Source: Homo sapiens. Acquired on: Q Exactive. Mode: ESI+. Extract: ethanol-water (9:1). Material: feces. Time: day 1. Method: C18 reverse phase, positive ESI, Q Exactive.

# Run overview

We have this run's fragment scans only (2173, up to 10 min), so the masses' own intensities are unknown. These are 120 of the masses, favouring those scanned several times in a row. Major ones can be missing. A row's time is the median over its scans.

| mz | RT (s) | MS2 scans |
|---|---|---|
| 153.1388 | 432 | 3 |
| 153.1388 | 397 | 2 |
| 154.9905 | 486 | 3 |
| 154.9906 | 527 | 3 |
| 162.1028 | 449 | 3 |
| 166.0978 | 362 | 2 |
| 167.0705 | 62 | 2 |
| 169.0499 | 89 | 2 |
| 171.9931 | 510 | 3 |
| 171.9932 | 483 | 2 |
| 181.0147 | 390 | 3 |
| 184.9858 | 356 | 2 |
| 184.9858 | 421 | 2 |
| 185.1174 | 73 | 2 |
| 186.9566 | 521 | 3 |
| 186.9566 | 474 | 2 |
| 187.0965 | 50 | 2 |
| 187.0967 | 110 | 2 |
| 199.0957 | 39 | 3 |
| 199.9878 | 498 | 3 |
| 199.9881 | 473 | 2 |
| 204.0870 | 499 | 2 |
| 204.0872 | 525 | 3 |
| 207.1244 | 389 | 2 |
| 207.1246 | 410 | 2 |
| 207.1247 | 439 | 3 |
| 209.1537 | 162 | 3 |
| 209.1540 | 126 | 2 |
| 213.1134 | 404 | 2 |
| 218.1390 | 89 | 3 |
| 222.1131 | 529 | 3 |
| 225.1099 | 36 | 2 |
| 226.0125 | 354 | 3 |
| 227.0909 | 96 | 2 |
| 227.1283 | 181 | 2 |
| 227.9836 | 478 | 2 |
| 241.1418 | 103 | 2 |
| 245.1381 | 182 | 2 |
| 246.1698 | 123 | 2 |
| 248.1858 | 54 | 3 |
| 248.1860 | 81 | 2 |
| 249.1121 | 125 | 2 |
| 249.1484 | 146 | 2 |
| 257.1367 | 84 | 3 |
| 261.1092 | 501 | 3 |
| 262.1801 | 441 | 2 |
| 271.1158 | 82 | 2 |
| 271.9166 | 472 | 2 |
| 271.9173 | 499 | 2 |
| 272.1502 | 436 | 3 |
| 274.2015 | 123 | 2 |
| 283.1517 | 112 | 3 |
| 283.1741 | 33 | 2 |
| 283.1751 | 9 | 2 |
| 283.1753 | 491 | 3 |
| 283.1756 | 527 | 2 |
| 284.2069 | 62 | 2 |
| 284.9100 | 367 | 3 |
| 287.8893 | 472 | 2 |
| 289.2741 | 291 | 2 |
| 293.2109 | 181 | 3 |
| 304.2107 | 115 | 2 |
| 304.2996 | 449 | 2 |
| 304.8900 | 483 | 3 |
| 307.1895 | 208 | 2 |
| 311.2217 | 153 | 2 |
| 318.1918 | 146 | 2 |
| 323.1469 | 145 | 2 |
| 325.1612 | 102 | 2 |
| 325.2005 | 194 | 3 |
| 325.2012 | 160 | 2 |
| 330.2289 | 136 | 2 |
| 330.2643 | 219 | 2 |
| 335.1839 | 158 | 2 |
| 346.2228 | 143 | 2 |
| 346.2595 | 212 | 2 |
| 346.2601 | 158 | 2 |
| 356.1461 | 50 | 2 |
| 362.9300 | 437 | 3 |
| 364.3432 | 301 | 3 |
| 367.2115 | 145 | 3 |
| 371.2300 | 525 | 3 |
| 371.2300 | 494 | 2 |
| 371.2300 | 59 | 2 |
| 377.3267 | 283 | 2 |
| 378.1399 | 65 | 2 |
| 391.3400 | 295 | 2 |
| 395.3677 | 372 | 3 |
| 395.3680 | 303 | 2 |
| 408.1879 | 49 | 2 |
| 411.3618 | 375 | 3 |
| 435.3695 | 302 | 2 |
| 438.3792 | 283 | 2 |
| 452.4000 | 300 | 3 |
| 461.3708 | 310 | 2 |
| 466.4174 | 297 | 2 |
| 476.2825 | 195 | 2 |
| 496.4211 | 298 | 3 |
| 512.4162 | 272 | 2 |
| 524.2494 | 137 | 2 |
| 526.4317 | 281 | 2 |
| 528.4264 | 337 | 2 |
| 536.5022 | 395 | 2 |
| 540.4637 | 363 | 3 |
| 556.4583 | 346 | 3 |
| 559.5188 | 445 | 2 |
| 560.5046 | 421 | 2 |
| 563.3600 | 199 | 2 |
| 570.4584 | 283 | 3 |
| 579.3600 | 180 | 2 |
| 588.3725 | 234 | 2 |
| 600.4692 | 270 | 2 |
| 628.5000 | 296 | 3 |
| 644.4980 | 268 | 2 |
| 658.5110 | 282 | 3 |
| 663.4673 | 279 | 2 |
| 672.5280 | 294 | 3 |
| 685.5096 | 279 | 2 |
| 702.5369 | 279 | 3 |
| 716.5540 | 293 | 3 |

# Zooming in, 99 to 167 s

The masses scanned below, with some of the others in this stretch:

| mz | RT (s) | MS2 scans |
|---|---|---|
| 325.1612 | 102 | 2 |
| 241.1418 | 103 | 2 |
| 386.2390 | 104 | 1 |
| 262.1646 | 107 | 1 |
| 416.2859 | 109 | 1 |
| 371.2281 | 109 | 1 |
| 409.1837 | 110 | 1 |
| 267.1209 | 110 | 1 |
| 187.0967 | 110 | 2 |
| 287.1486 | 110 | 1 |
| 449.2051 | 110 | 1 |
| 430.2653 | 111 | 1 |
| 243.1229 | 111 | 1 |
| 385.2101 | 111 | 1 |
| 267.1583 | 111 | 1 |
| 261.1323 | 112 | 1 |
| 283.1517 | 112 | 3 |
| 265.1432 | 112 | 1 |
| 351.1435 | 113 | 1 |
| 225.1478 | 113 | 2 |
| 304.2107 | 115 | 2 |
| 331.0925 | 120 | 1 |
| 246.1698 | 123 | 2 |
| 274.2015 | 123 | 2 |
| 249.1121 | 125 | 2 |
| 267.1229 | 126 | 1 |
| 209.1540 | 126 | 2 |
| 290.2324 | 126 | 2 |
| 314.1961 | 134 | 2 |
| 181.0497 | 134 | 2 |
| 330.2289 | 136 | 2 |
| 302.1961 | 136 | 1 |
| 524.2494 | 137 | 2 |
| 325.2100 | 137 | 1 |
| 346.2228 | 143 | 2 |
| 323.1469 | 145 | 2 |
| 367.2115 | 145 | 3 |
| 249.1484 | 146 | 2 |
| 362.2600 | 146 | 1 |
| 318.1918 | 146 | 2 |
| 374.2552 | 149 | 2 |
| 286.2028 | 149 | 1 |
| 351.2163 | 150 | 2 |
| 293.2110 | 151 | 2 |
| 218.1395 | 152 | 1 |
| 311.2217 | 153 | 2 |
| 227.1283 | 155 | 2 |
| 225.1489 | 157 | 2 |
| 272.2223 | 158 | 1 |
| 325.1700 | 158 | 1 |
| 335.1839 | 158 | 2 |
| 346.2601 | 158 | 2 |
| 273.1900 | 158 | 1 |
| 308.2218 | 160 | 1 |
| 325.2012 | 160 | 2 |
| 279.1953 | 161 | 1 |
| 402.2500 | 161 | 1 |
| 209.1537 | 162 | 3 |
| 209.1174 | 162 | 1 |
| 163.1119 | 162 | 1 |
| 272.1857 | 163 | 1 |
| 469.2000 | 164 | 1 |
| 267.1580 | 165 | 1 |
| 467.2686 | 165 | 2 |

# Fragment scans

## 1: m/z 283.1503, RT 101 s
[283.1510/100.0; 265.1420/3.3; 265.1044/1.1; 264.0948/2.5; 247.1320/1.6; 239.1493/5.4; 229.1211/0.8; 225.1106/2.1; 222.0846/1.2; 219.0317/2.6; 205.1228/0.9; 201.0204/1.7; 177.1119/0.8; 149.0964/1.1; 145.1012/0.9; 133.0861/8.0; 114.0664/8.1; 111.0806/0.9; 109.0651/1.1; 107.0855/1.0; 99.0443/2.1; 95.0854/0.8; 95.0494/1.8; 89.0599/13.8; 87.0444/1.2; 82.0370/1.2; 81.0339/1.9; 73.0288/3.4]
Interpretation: Tentative composition C13H24NaO5+. This scan alone may not settle the call.
Assigned peaks:
- 73.0288 = C3H5O2+
- 81.0339 = C5H5O+
- 87.0444 = C4H7O2+ (loss of C9H17NaO3)
- 89.0599 = C4H9O2+ (loss of C9H15NaO3)
- 95.0494 = C6H7O+
- 95.0854 = C7H11+ (loss of C6H13NaO5)
- 99.0443 = C5H7O2+ (loss of C8H17NaO3)
- 107.0855 = C8H11+
- 109.0651 = C7H9O+
- 111.0806 = C7H11O+ (loss of C6H13NaO4)
- 133.0861 = C6H13O3+ (loss of C7H11NaO2)
- 145.1012 = C11H13+
- 149.0964 = C10H13O+
- 177.1119 = C8H17O4+ (loss of C5H7NaO)
- 205.1228 = C13H17O2+
- 225.1106 = C10H18NaO4+ (loss of C3H6O)
- 265.1420 = C13H22NaO4+ (loss of H2O)
- 283.1510 = C13H24NaO5+ (precursor)

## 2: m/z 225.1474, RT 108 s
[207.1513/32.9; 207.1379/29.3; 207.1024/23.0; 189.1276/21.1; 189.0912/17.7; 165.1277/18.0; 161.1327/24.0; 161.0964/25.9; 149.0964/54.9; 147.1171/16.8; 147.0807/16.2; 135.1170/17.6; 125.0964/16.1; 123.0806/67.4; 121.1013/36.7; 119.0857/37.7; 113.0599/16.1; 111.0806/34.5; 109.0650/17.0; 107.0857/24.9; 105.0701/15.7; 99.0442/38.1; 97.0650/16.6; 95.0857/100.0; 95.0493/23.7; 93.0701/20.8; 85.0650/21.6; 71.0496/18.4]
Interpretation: C13H21O3+; most likely C13H20O3 as [M+H]+. No structure assigned.
Assigned peaks:
- 71.0496 = C4H7O+ (loss of C9H14O2)
- 85.0650 = C5H9O+ (loss of C8H12O2)
- 93.0701 = C7H9+ (loss of C6H12O3)
- 95.0493 = C6H7O+ (loss of C7H14O2)
- 95.0857 = C7H11+ (loss of C6H10O3)
- 97.0650 = C6H9O+ (loss of C7H12O2)
- 99.0442 = C5H7O2+ (loss of C8H14O)
- 105.0701 = C8H9+ (loss of C5H12O3)
- 107.0857 = C8H11+ (loss of C5H10O3)
- 109.0650 = C7H9O+ (loss of C6H12O2)
- 111.0806 = C7H11O+ (loss of C6H10O2)
- 113.0599 = C6H9O2+ (loss of C7H12O)
- 119.0857 = C9H11+ (loss of C4H10O3)
- 121.1013 = C9H13+ (loss of C4H8O3)
- 123.0806 = C8H11O+ (loss of C5H10O2)
- 125.0964 = C8H13O+ (loss of C5H8O2)
- 135.1170 = C10H15+ (loss of C3H6O3)
- 147.0807 = C10H11O+
- 147.1171 = C11H15+ (loss of C2H6O3)
- 149.0964 = C10H13O+ (loss of C3H8O2)
- 161.0964 = C11H13O+
- 161.1327 = C12H17+ (loss of CH2O2 + H2O)
- 165.1277 = C11H17O+ (loss of C2H4O2)
- 189.1276 = C13H17O+ (loss of 2 H2O)
- 207.1379 = C13H19O2+ (loss of H2O)

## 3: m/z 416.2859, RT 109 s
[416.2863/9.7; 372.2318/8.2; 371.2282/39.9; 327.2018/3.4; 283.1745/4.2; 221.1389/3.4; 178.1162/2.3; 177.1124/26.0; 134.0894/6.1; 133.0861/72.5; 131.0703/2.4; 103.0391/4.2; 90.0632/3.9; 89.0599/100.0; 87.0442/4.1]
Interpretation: C18H42NO9+; most likely C18H38O9 as [M+NH4]+. No structure assigned.
Chance of each structure for C18H38O9 [M+NH4]+:
- 41% 3,6,9,12,15,18,21,24-octaoxahexacosan-1-ol, CCOCCOCCOCCOCCOCCOCCOCCOCCO
- 59% something else
Assigned peaks:
- 87.0442 = C4H7O2+
- 89.0599 = C4H9O2+
- 103.0391 = C4H7O3+
- 133.0861 = C6H13O3+
- 177.1124 = C8H17O4+
- 283.1745 = C12H27O7+ (loss of C6H15NO2)
- 371.2282 = C16H35O9+ (loss of C2H7N)
- 416.2863 = C18H42NO9+ (precursor)

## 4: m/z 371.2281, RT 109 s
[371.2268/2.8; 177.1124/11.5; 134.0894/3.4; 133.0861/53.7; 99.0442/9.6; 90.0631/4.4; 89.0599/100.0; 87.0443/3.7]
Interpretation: Best structure, with high confidence: Octaethylene glycol, OCCOCCOCCOCCOCCOCCOCCOCCO (C16H34O9, [M+H]+).
Chance of each structure for C16H34O9 [M+H]+:
- 91% Octaethylene glycol, OCCOCCOCCOCCOCCOCCOCCOCCO
- 9% something else
Assigned peaks:
- 89.0599 = C4H9O2+
- 99.0442 = C5H7O2+
- 133.0861 = C6H13O3+
- 177.1124 = C8H17O4+ (loss of C8H18O5)
- 371.2268 = C16H35O9+ (precursor)

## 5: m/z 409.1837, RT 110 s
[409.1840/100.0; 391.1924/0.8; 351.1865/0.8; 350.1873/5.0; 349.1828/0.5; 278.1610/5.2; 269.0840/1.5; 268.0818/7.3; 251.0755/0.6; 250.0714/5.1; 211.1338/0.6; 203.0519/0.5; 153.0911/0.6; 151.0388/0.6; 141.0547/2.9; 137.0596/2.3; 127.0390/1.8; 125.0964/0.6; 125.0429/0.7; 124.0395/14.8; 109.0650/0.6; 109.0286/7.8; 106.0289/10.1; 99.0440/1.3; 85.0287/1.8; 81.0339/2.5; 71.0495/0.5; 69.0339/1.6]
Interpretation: Comes out with scan 4, and together they fit one molecule, C16H34O9, as [M+H]+ there and [M+K]+ here. So this ion is probably C16H34KO9+.

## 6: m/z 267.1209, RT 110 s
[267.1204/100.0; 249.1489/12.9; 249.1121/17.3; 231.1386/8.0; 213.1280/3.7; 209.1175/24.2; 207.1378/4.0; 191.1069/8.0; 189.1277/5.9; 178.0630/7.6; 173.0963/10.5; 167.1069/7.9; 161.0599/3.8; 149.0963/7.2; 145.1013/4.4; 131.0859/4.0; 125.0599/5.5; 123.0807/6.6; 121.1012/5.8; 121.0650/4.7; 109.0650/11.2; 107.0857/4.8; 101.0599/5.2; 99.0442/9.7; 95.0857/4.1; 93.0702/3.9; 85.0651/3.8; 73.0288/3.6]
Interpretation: C12H20NaO5+; most likely C12H20O5 as [M+Na]+. No structure assigned.
Assigned peaks:
- 73.0288 = C3H5O2+ (loss of C9H15NaO3)
- 85.0651 = C5H9O+ (loss of C7H11NaO4)
- 93.0702 = C7H9+ (loss of C5H11NaO5)
- 95.0857 = C7H11+ (loss of C5H9NaO5)
- 99.0442 = C5H7O2+ (loss of C7H13NaO3)
- 101.0599 = C5H9O2+ (loss of C7H11NaO3)
- 107.0857 = C8H11+ (loss of C4H9NaO5)
- 109.0650 = C7H9O+ (loss of C5H11NaO4)
- 121.0650 = C8H9O+
- 121.1012 = C9H13+ (loss of C3H7NaO5)
- 123.0807 = C8H11O+ (loss of C4H9NaO4)
- 125.0599 = C7H9O2+ (loss of C5H11NaO3)
- 131.0859 = C10H11+
- 145.1013 = C11H13+
- 149.0963 = C10H13O+
- 161.0599 = C10H9O2+
- 167.1069 = C10H15O2+ (loss of C2H5NaO3)
- 173.0963 = C12H13O+
- 191.1069 = C12H15O2+
- 209.1175 = C12H17O3+
- 267.1204 = C12H20NaO5+ (precursor)

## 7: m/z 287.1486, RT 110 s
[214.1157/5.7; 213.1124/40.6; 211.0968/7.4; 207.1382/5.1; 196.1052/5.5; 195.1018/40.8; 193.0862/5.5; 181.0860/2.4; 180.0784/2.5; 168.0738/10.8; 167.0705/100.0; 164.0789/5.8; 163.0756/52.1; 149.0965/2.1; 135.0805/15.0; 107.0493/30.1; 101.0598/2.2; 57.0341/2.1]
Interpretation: C14H23O6+; most likely C14H22O6 as [M+H]+. No structure assigned.
Chance of each structure for C14H22O6 [M+H]+:
- 14% COc1cc(CCCO)cc(OC)c1OC(CO)CO
- 86% something else
Assigned peaks:
- 107.0493 = C7H7O+ (loss of C7H16O5)
- 135.0805 = C9H11O+ (loss of C5H12O5)
- 167.0705 = C9H11O3+ (loss of C5H12O3)
- 193.0862 = C11H13O3+
- 195.1018 = C11H15O3+ (loss of C3H8O3)
- 207.1382 = C13H19O2+ (loss of CH4O4)
- 211.0968 = C11H15O4+ (loss of C3H8O2)
- 213.1124 = C11H17O4+ (loss of C3H6O2)

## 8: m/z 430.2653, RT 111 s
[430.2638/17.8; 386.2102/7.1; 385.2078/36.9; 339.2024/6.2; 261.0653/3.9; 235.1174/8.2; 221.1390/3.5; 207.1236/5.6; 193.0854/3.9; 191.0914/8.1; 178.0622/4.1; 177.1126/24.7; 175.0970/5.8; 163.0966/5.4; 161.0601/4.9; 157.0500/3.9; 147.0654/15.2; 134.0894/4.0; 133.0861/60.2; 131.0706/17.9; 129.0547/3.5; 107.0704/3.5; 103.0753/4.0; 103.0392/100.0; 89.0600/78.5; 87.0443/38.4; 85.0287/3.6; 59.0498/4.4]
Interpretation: Tentatively CCOC(=O)COCCOCCOCCOCCOCCOCCOCCO (C18H36O10, [M+NH4]+).
Chance of each structure for C18H36O10 [M+NH4]+:
- 67% CCOC(=O)COCCOCCOCCOCCOCCOCCOCCO
- 5% COC(=O)CCOCCOCCOCCOCCOCCOCCOCCO
- 28% something else
Assigned peaks:
- 59.0498 = C3H7O+
- 87.0443 = C4H7O2+
- 89.0600 = C4H9O2+
- 103.0392 = C4H7O3+
- 103.0753 = C5H11O2+
- 131.0706 = C6H11O3+
- 133.0861 = C6H13O3+
- 147.0654 = C6H11O4+
- 161.0601 = C10H9O2+
- 163.0966 = C7H15O4+
- 175.0970 = C8H15O4+
- 177.1126 = C8H17O4+
- 191.0914 = C8H15O5+
- 207.1236 = C9H19O5+
- 235.1174 = C10H19O6+
- 339.2024 = C15H31O8+ (loss of C3H9NO2)
- 385.2078 = C16H33O10+ (loss of C2H7N)
- 430.2638 = C18H40NO10+ (precursor)

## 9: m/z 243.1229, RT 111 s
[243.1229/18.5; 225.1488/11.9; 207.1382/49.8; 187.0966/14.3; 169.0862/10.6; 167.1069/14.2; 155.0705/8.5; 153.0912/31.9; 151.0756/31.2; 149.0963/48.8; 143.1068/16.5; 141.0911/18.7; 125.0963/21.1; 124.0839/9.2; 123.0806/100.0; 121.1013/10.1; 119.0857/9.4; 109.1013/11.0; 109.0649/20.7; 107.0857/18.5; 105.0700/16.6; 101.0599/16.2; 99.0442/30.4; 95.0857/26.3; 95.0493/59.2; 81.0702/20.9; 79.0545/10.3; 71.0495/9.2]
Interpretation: C12H19O5+; most likely C12H18O5 as [M+H]+. No structure assigned.
Assigned peaks:
- 71.0495 = C4H7O+ (loss of C8H12O4)
- 79.0545 = C6H7+ (loss of C6H12O5)
- 81.0702 = C6H9+ (loss of C6H10O5)
- 95.0493 = C6H7O+ (loss of C6H12O4)
- 95.0857 = C7H11+ (loss of C5H8O5)
- 99.0442 = C5H7O2+ (loss of C7H12O3)
- 101.0599 = C5H9O2+ (loss of C7H10O3)
- 105.0700 = C8H9+ (loss of C4H10O5)
- 107.0857 = C8H11+ (loss of C4H8O5)
- 109.0649 = C7H9O+ (loss of C5H10O4)
- 109.1013 = C8H13+ (loss of C4H6O5)
- 119.0857 = C9H11+ (loss of C3H8O5)
- 121.1013 = C9H13+ (loss of C3H6O5)
- 123.0806 = C8H11O+ (loss of C4H8O4)
- 125.0963 = C8H13O+ (loss of C4H6O4)
- 141.0911 = C8H13O2+ (loss of C4H6O3)
- 143.1068 = C8H15O2+ (loss of C4H4O3)
- 149.0963 = C10H13O+ (loss of C2H6O4)
- 151.0756 = C9H11O2+ (loss of C3H8O3)
- 153.0912 = C9H13O2+ (loss of C3H6O3)
- 155.0705 = C8H11O3+ (loss of C4H8O2)
- 167.1069 = C10H15O2+ (loss of C2H4O3)
- 169.0862 = C9H13O3+ (loss of C3H6O2)
- 187.0966 = C9H15O4+ (loss of C3H4O)
- 243.1229 = C12H19O5+ (precursor)

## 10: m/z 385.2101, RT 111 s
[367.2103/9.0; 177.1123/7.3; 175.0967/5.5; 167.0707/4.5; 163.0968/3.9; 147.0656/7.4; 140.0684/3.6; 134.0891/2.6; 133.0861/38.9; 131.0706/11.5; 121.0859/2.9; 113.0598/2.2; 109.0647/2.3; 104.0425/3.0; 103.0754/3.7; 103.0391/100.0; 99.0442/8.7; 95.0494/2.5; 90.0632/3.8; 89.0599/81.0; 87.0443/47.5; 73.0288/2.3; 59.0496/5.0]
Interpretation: Low-mass fragments fit 131.0706 C6H11O3+, 103.0391 C4H7O3+, 89.0599 C4H9O2+, 87.0443 C4H7O2+.

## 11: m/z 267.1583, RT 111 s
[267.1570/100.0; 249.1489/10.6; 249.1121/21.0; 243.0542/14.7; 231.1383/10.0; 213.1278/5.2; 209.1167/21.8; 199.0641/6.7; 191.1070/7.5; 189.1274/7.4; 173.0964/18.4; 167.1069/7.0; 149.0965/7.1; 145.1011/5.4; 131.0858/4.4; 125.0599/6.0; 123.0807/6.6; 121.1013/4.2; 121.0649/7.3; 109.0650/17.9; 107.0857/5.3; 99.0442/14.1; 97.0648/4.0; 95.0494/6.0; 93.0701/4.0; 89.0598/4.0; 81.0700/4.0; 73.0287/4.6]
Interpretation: Losses from the precursor: H2O to 249.1489, 2 H2O to 231.1383, 3 H2O to 213.1278, C6H10O4 to 121.1013. Low-mass fragments fit 149.0965 C10H13O+, 145.1011 C11H13+, 131.0858 C10H11+, 123.0807 C8H11O+, 121.1013 C9H13+, 109.0650 C7H9O+, 107.0857 C8H11+, 95.0494 C6H7O+, 93.0701 C7H9+, 89.0598 C4H9O2+, 81.0700 C6H9+, 73.0287 C3H5O2+.

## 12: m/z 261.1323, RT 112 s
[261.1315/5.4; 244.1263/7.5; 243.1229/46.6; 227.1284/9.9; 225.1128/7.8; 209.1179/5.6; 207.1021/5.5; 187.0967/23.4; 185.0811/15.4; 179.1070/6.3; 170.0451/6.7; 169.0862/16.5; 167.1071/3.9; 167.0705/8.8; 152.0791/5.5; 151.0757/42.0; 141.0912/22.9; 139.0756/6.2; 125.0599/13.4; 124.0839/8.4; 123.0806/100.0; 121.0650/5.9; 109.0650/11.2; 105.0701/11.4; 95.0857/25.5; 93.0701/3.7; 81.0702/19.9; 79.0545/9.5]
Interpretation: C12H21O6+; most likely C12H20O6 as [M+H]+. No structure assigned.
Assigned peaks:
- 79.0545 = C6H7+ (loss of C6H14O6)
- 81.0702 = C6H9+ (loss of C6H12O6)
- 95.0857 = C7H11+ (loss of C5H10O6)
- 105.0701 = C8H9+
- 109.0650 = C7H9O+ (loss of C5H12O5)
- 121.0650 = C8H9O+
- 123.0806 = C8H11O+ (loss of C4H10O5)
- 125.0599 = C7H9O2+ (loss of C5H12O4)
- 139.0756 = C8H11O2+ (loss of C4H10O4)
- 141.0912 = C8H13O2+ (loss of C4H8O4)
- 151.0757 = C9H11O2+
- 167.0705 = C9H11O3+
- 169.0862 = C9H13O3+ (loss of C3H8O3)
- 179.1070 = C11H15O2+
- 185.0811 = C9H13O4+ (loss of C3H8O2)
- 187.0967 = C9H15O4+ (loss of C3H6O2)
- 207.1021 = C12H15O3+ (loss of 3 H2O)
- 225.1128 = C12H17O4+ (loss of 2 H2O)
- 243.1229 = C12H19O5+ (loss of H2O)
- 261.1315 = C12H21O6+ (precursor)

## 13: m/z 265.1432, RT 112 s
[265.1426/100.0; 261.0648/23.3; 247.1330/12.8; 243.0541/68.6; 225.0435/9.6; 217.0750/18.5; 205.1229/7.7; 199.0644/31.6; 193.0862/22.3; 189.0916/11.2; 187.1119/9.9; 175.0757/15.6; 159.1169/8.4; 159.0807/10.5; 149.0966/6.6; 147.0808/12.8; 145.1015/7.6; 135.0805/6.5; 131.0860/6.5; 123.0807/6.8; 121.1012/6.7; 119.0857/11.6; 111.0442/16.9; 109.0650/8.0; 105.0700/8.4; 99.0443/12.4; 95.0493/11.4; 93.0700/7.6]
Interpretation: The ion is C15H21O4+. This scan alone may not settle the call.
Assigned peaks:
- 93.0700 = C7H9+ (loss of C8H12O4)
- 95.0493 = C6H7O+ (loss of C9H14O3)
- 99.0443 = C5H7O2+ (loss of C10H14O2)
- 105.0700 = C8H9+ (loss of C7H12O4)
- 109.0650 = C7H9O+ (loss of C8H12O3)
- 111.0442 = C6H7O2+ (loss of C9H14O2)
- 119.0857 = C9H11+ (loss of C6H10O4)
- 121.1012 = C9H13+ (loss of C6H8O4)
- 123.0807 = C8H11O+ (loss of C7H10O3)
- 131.0860 = C10H11+ (loss of C5H10O4)
- 135.0805 = C9H11O+ (loss of C6H10O3)
- 145.1015 = C11H13+ (loss of C4H8O4)
- 147.0808 = C10H11O+ (loss of C5H10O3)
- 149.0966 = C10H13O+ (loss of C5H8O3)
- 159.0807 = C11H11O+ (loss of C4H10O3)
- 159.1169 = C12H15+ (loss of C3H6O4)
- 175.0757 = C11H11O2+ (loss of C4H10O2)
- 187.1119 = C13H15O+ (loss of C2H6O3)
- 189.0916 = C12H13O2+ (loss of C3H8O2)
- 193.0862 = C11H13O3+ (loss of C4H8O)
- 205.1229 = C13H17O2+ (loss of C2H4O2)
- 247.1330 = C15H19O3+ (loss of H2O)
- 265.1426 = C15H21O4+ (precursor)

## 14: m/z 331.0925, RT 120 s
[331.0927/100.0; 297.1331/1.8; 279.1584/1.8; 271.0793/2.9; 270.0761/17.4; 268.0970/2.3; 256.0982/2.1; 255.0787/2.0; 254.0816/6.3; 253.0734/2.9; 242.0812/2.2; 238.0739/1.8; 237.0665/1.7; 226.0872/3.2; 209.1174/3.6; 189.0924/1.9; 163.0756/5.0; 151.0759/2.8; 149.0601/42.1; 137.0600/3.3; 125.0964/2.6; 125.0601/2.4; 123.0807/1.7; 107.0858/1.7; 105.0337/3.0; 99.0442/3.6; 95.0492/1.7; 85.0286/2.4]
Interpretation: Candidate ion formulas, none certain: C16H15N2O6+, score 0.65. The first would be C16H14N2O6 as [M+H]+. If C16H15N2O6+: fragment formulas: 270.0761 C15H12NO4+, 256.0982 C15H14NO3+, 254.0816 C15H12NO3+, 242.0812 C14H12NO3+, 237.0665 C14H9N2O2+, 226.0872 C14H12NO2+, 189.0924 C12H13O2+, 163.0756 C10H11O2+, 151.0759 C9H11O2+, 149.0601 C9H9O2+, 137.0600 C8H9O2+, 125.0601 C7H9O2+, 107.0858 C8H11+, 105.0337 C7H5O+, 99.0442 C5H7O2+, 95.0492 C6H7O+, 85.0286 C4H5O2+.

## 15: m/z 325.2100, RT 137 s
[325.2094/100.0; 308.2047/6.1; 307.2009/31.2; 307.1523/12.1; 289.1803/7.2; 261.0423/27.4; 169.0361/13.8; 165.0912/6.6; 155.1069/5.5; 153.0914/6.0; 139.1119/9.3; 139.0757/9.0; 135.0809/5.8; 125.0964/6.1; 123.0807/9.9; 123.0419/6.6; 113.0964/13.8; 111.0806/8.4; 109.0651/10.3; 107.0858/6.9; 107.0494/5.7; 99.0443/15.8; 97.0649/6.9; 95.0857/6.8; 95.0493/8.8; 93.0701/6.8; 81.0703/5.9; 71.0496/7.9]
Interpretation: Low-mass fragments fit 125.0964 C8H13O+, 113.0964 C7H13O+, 109.0651 C7H9O+, 107.0858 C8H11+, 107.0494 C7H7O+, 99.0443 C5H7O2+, 95.0857 C7H11+, 95.0493 C6H7O+, 93.0701 C7H9+, 81.0703 C6H9+, 71.0496 C4H7O+.

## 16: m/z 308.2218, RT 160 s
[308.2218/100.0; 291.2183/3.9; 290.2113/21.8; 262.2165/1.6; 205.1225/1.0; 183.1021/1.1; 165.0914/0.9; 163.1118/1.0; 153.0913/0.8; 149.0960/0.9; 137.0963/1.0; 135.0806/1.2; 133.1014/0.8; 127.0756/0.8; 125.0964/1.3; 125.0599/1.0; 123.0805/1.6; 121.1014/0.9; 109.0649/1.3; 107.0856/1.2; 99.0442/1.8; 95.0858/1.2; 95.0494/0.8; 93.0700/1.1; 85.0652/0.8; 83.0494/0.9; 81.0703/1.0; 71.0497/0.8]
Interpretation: The ion is C18H30NO3+.
Assigned peaks:
- 81.0703 = C6H9+
- 83.0494 = C5H7O+
- 93.0700 = C7H9+
- 95.0858 = C7H11+
- 99.0442 = C5H7O2+
- 107.0856 = C8H11+
- 109.0649 = C7H9O+ (loss of C11H21NO2)
- 123.0805 = C8H11O+ (loss of C10H19NO2)
- 125.0599 = C7H9O2+ (loss of C11H21NO)
- 125.0964 = C8H13O+ (loss of C10H17NO2)
- 135.0806 = C9H11O+ (loss of C9H19NO2)
- 137.0963 = C9H13O+ (loss of C9H17NO2)
- 149.0960 = C10H13O+ (loss of C8H17NO2)
- 163.1118 = C11H15O+ (loss of C7H15NO2)
- 165.0914 = C10H13O2+ (loss of C8H17NO)
- 183.1021 = C10H15O3+ (loss of C8H15N)
- 205.1225 = C13H17O2+ (loss of C5H13NO)
- 262.2165 = C17H28NO+ (loss of CH2O2)
- 290.2113 = C18H28NO2+ (loss of H2O)
- 291.2183 = C18H29NO2+•
- 308.2218 = C18H30NO3+ (precursor)

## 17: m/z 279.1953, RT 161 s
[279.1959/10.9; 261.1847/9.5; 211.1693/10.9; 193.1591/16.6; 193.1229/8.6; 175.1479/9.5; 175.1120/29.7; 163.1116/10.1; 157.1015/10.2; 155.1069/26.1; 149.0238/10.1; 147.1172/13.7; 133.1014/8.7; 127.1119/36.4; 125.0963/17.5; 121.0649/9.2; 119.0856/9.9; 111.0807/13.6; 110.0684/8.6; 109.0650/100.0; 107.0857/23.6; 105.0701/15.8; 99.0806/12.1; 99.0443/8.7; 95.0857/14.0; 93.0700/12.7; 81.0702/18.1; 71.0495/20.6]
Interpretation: The ion is C17H27O3+.
Assigned peaks:
- 71.0495 = C4H7O+
- 81.0702 = C6H9+ (loss of C11H18O3)
- 93.0700 = C7H9+ (loss of C10H18O3)
- 95.0857 = C7H11+ (loss of C10H16O3)
- 99.0443 = C5H7O2+ (loss of C12H20O)
- 99.0806 = C6H11O+ (loss of C11H16O2)
- 105.0701 = C8H9+ (loss of C9H18O3)
- 107.0857 = C8H11+ (loss of C9H16O3)
- 109.0650 = C7H9O+ (loss of C10H18O2)
- 111.0807 = C7H11O+ (loss of C10H16O2)
- 119.0856 = C9H11+ (loss of C8H16O3)
- 121.0649 = C8H9O+ (loss of C9H18O2)
- 125.0963 = C8H13O+ (loss of C9H14O2)
- 127.1119 = C8H15O+ (loss of C9H12O2)
- 133.1014 = C10H13+ (loss of C7H14O3)
- 147.1172 = C11H15+ (loss of C6H12O3)
- 155.1069 = C9H15O2+ (loss of C8H12O)
- 163.1116 = C11H15O+ (loss of C6H12O2)
- 175.1120 = C12H15O+ (loss of C5H12O2)
- 175.1479 = C13H19+ (loss of C4H8O3)
- 193.1229 = C12H17O2+ (loss of C5H10O)
- 193.1591 = C13H21O+ (loss of C4H6O2)
- 211.1693 = C13H23O2+ (loss of C4H4O)
- 261.1847 = C17H25O2+ (loss of H2O)
- 279.1959 = C17H27O3+ (precursor)

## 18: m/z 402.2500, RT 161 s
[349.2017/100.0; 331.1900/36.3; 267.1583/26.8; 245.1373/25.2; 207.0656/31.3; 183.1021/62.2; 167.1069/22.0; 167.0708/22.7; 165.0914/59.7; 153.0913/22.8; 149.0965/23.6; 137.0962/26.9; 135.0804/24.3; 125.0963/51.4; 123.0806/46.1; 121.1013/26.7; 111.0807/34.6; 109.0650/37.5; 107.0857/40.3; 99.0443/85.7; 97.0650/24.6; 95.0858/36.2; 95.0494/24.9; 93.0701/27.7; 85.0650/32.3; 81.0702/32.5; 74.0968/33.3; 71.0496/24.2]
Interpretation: The ion is C20H36NO7+.
Assigned peaks:
- 71.0496 = C4H7O+
- 81.0702 = C6H9+
- 85.0650 = C5H9O+
- 93.0701 = C7H9+
- 95.0494 = C6H7O+
- 95.0858 = C7H11+
- 97.0650 = C6H9O+
- 99.0443 = C5H7O2+
- 107.0857 = C8H11+
- 109.0650 = C7H9O+
- 111.0807 = C7H11O+
- 121.1013 = C9H13+
- 123.0806 = C8H11O+
- 125.0963 = C8H13O+
- 135.0804 = C9H11O+
- 137.0962 = C9H13O+
- 149.0965 = C10H13O+
- 153.0913 = C9H13O2+
- 165.0914 = C10H13O2+
- 167.0708 = C9H11O3+
- 167.1069 = C10H15O2+
- 183.1021 = C10H15O3+
- 207.0656 = C11H11O4+
- 267.1583 = C15H23O4+ (loss of C5H13NO3)
- 331.1900 = C20H27O4+
- 349.2017 = C20H29O5+ (loss of 2 H2O + NH3)

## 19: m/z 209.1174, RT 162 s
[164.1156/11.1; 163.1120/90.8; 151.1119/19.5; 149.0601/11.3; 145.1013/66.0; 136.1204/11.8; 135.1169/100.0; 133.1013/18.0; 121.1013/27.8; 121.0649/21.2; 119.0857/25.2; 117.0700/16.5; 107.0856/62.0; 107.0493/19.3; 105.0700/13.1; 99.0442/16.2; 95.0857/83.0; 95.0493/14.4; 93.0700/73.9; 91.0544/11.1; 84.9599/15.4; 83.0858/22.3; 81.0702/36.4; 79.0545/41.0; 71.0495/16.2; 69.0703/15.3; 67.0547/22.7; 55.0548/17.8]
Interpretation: Level 3: related to the [M+H]+ ion of Dihydroactinidiolide, CC1(C)CCCC2(C)OC(=O)C=C12, with +CO (+27.9949 Da). (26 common, 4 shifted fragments) So [M+H]+ of C12H16O3. The link is tentative.
Assigned peaks:
- 55.0548 = C4H7+ (loss of C8H10O3)
- 67.0547 = C5H7+ (loss of C7H10O3)
- 69.0703 = C5H9+ (loss of C7H8O3)
- 71.0495 = C4H7O+ (loss of C8H10O2)
- 79.0545 = C6H7+ (loss of C6H10O3)
- 81.0702 = C6H9+ (loss of C6H8O3)
- 91.0544 = C7H7+ (loss of C5H10O3)
- 93.0700 = C7H9+ (loss of C5H8O3)
- 95.0493 = C6H7O+ (loss of C6H10O2)
- 95.0857 = C7H11+ (loss of C5H6O3)
- 105.0700 = C8H9+ (loss of C4H8O3)
- 107.0493 = C7H7O+ (loss of C5H10O2)
- 107.0856 = C8H11+ (loss of C4H6O3)
- 117.0700 = C9H9+ (loss of C3H8O3)
- 119.0857 = C9H11+ (loss of C3H6O3)
- 121.0649 = C8H9O+ (loss of C4H8O2)
- 121.1013 = C9H13+ (loss of C3H4O3)
- 135.1169 = C10H15+ (loss of C2H2O3)
- 145.1013 = C11H13+ (loss of CH2O2 + H2O)
- 149.0601 = C9H9O2+ (loss of C3H8O)
- 163.1120 = C11H15O+ (loss of CH2O2)

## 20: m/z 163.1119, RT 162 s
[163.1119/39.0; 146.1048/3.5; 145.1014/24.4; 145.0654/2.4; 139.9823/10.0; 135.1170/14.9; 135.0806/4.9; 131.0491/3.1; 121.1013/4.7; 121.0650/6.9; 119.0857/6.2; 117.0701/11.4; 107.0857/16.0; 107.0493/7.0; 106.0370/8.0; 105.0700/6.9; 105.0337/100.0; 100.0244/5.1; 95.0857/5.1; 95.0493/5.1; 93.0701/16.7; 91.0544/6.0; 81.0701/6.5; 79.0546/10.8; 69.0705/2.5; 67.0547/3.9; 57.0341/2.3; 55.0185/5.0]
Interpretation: The ion is C11H15O+.
Assigned peaks:
- 55.0185 = C3H3O+ (loss of C8H12)
- 79.0546 = C6H7+ (loss of C5H8O)
- 81.0701 = C6H9+ (loss of C5H6O)
- 91.0544 = C7H7+ (loss of C4H8O)
- 93.0701 = C7H9+ (loss of C4H6O)
- 95.0493 = C6H7O+ (loss of C5H8)
- 95.0857 = C7H11+ (loss of C4H4O)
- 105.0337 = C7H5O+ (loss of C4H10)
- 105.0700 = C8H9+ (loss of C3H6O)
- 107.0493 = C7H7O+ (loss of C4H8)
- 107.0857 = C8H11+ (loss of C3H4O)
- 117.0701 = C9H9+ (loss of C2H6O)
- 119.0857 = C9H11+ (loss of C2H4O)
- 121.0650 = C8H9O+ (loss of C3H6)
- 121.1013 = C9H13+ (loss of C2H2O)
- 135.0806 = C9H11O+ (loss of C2H4)
- 135.1170 = C10H15+ (loss of CO)
- 145.1014 = C11H13+ (loss of H2O)
- 163.1119 = C11H15O+ (precursor)

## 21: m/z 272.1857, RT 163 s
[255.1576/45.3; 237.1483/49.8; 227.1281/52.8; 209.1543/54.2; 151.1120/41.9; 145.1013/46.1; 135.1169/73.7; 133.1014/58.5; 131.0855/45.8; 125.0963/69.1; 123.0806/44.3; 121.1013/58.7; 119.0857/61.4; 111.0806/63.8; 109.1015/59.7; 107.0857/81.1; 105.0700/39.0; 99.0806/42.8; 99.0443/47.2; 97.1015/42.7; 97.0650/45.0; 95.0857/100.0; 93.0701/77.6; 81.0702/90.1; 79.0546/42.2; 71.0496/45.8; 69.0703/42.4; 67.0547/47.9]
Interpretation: The ion is C14H26NO4+.
Assigned peaks:
- 67.0547 = C5H7+
- 69.0703 = C5H9+
- 71.0496 = C4H7O+
- 79.0546 = C6H7+ (loss of C8H19NO4)
- 81.0702 = C6H9+ (loss of C8H17NO4)
- 93.0701 = C7H9+ (loss of C7H17NO4)
- 95.0857 = C7H11+ (loss of C7H15NO4)
- 97.0650 = C6H9O+ (loss of C8H17NO3)
- 97.1015 = C7H13+ (loss of C7H13NO4)
- 99.0443 = C5H7O2+ (loss of C9H19NO2)
- 99.0806 = C6H11O+ (loss of C8H15NO3)
- 105.0700 = C8H9+
- 107.0857 = C8H11+ (loss of C6H15NO4)
- 109.1015 = C8H13+ (loss of C6H13NO4)
- 111.0806 = C7H11O+ (loss of C7H15NO3)
- 119.0857 = C9H11+
- 121.1013 = C9H13+ (loss of C5H13NO4)
- 123.0806 = C8H11O+ (loss of C6H15NO3)
- 125.0963 = C8H13O+ (loss of C6H13NO3)
- 131.0855 = C10H11+
- 133.1014 = C10H13+
- 135.1169 = C10H15+ (loss of C4H11NO4)
- 145.1013 = C11H13+
- 151.1120 = C10H15O+ (loss of C4H11NO3)
- 209.1543 = C13H21O2+ (loss of CH5NO2)
- 227.1281 = C12H19O4+ (loss of C2H7N)
- 237.1483 = C14H21O3+ (loss of H2O + NH3)

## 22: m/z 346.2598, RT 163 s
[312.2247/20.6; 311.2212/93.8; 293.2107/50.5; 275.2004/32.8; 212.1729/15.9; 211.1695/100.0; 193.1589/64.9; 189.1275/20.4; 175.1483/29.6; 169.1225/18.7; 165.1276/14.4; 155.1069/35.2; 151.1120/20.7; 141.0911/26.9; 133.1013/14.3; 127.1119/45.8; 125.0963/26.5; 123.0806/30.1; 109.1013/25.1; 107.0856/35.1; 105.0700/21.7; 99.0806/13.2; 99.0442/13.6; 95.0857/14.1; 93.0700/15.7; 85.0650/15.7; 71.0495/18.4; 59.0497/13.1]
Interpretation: C18H36NO5+; most likely C18H32O5 as [M+NH4]+. No structure assigned.
Assigned peaks:
- 59.0497 = C3H7O+
- 71.0495 = C4H7O+
- 85.0650 = C5H9O+
- 93.0700 = C7H9+
- 95.0857 = C7H11+
- 99.0442 = C5H7O2+
- 99.0806 = C6H11O+
- 105.0700 = C8H9+
- 107.0856 = C8H11+
- 109.1013 = C8H13+
- 123.0806 = C8H11O+
- 125.0963 = C8H13O+
- 127.1119 = C8H15O+
- 133.1013 = C10H13+
- 141.0911 = C8H13O2+
- 151.1120 = C10H15O+
- 155.1069 = C9H15O2+ (loss of C9H21NO3)
- 165.1276 = C11H17O+
- 169.1225 = C10H17O2+ (loss of C8H19NO3)
- 175.1483 = C13H19+
- 189.1275 = C13H17O+
- 211.1695 = C13H23O2+ (loss of C5H13NO3)
- 275.2004 = C18H27O2+
- 293.2107 = C18H29O3+ (loss of 2 H2O + NH3)
- 311.2212 = C18H31O4+ (loss of H2O + NH3)

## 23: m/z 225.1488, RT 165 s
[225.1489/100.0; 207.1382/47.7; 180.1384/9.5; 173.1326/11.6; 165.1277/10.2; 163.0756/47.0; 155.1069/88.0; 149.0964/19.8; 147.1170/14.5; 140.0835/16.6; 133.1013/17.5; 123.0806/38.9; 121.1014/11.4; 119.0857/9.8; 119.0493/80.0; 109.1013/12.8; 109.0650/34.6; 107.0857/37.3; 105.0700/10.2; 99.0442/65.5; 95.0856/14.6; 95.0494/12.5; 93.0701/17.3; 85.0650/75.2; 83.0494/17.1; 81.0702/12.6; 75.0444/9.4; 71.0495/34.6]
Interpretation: The ion is C13H21O3+.
Assigned peaks:
- 71.0495 = C4H7O+ (loss of C9H14O2)
- 75.0444 = C3H7O2+ (loss of C10H14O)
- 81.0702 = C6H9+ (loss of C7H12O3)
- 83.0494 = C5H7O+ (loss of C8H14O2)
- 85.0650 = C5H9O+ (loss of C8H12O2)
- 93.0701 = C7H9+ (loss of C6H12O3)
- 95.0494 = C6H7O+ (loss of C7H14O2)
- 95.0856 = C7H11+ (loss of C6H10O3)
- 99.0442 = C5H7O2+ (loss of C8H14O)
- 105.0700 = C8H9+ (loss of C5H12O3)
- 107.0857 = C8H11+ (loss of C5H10O3)
- 109.0650 = C7H9O+ (loss of C6H12O2)
- 109.1013 = C8H13+ (loss of C5H8O3)
- 119.0493 = C8H7O+
- 119.0857 = C9H11+ (loss of C4H10O3)
- 121.1014 = C9H13+ (loss of C4H8O3)
- 123.0806 = C8H11O+ (loss of C5H10O2)
- 133.1013 = C10H13+ (loss of C3H8O3)
- 147.1170 = C11H15+ (loss of C2H6O3)
- 149.0964 = C10H13O+ (loss of C3H8O2)
- 155.1069 = C9H15O2+ (loss of C4H6O)
- 163.0756 = C10H11O2+
- 165.1277 = C11H17O+ (loss of C2H4O2)
- 207.1382 = C13H19O2+ (loss of H2O)
- 225.1489 = C13H21O3+ (precursor)

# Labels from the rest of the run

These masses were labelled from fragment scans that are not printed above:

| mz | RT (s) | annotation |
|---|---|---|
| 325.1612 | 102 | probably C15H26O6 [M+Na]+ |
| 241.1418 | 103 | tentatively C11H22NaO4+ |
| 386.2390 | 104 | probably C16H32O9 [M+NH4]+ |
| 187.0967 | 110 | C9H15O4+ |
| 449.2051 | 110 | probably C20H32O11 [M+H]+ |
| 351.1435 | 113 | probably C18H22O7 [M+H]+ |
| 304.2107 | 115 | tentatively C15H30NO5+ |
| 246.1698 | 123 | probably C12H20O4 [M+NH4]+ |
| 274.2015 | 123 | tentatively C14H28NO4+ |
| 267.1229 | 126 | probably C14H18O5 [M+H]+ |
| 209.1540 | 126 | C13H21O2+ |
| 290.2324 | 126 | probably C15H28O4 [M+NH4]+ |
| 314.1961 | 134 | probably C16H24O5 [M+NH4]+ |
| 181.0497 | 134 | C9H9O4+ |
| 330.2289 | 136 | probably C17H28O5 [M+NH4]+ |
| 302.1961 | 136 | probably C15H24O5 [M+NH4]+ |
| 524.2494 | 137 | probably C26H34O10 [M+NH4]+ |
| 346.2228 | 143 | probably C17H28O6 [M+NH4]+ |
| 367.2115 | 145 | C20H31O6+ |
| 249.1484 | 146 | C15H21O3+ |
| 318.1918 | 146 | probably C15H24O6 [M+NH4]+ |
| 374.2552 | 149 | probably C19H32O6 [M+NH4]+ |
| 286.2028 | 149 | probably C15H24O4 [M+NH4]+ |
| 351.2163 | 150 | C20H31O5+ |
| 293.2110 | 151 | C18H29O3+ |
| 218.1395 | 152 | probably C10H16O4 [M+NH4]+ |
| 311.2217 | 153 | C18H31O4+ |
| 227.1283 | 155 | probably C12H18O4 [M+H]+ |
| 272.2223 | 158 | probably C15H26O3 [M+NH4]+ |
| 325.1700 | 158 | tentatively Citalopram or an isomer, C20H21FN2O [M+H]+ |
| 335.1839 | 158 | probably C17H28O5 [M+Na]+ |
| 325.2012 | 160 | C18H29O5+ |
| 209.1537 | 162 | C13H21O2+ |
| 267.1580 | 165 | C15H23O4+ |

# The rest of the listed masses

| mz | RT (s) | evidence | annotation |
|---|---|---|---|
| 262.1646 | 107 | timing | probably [M+NH4]+ of the molecule that gives 267.1209 (C12H20O5) |
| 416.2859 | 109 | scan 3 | probably C18H38O9 [M+NH4]+, in a PEG-type series, so probably a contaminant |
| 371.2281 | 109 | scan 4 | Octaethylene glycol, C16H34O9 [M+H]+, usually a lab contaminant |
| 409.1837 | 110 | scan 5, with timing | probably [M+K]+ of the molecule that gives 371.2281 (Octaethylene glycol), usually a lab contaminant |
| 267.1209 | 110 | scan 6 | probably C12H20O5 [M+Na]+ |
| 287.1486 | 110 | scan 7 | probably C14H22O6 [M+H]+ |
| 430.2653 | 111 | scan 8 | tentatively CCOC(=O)COCCOCCOCCOCCOCCOCCOCCO, C18H36O10 [M+NH4]+, usually a lab contaminant |
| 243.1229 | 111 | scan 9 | probably C12H18O5 [M+H]+ |
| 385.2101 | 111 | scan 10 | unknown |
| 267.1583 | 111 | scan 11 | unknown |
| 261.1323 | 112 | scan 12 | probably C12H20O6 [M+H]+ |
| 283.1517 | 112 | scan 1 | tentatively C13H24NaO5+ |
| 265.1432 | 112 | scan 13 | probably C15H21O4+ |
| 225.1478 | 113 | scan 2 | probably C13H20O3 [M+H]+ |
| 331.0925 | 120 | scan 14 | unknown |
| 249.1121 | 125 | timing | probably [M+H-H2O]+ of the molecule that gives 267.1229 (C14H18O5) |
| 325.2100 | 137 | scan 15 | unknown |
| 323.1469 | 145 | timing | probably [M+Na]+ of the molecule that gives 318.1918 (C15H24O6) |
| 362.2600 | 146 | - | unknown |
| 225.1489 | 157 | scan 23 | C13H21O3+ |
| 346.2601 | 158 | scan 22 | probably C18H32O5 [M+NH4]+ |
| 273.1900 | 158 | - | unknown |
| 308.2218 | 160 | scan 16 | C18H30NO3+ |
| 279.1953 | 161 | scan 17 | C17H27O3+ |
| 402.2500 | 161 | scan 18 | C20H36NO7+ |
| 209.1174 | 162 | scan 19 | probably C12H16O3 [M+H]+ |
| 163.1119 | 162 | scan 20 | C11H15O+ |
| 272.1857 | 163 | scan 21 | C14H26NO4+ |
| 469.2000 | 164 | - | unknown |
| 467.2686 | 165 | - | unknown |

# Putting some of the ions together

- At 109 s, 2 masses probably come from one molecule, Octaethylene glycol (C16H34O9), usually a lab contaminant: 371.2281 [M+H]+ and 409.1837 [M+K]+.
- At 110 s, 2 masses probably come from one molecule, C12H20O5: 267.1209 [M+Na]+ and 262.1646 [M+NH4]+.
- At 126 s, 2 masses probably come from one molecule, C14H18O5: 267.1229 [M+H]+ and 249.1121 [M+H-H2O]+.
- At 146 s, 2 masses probably come from one molecule, C15H24O6: 318.1918 [M+NH4]+ and 323.1469 [M+Na]+.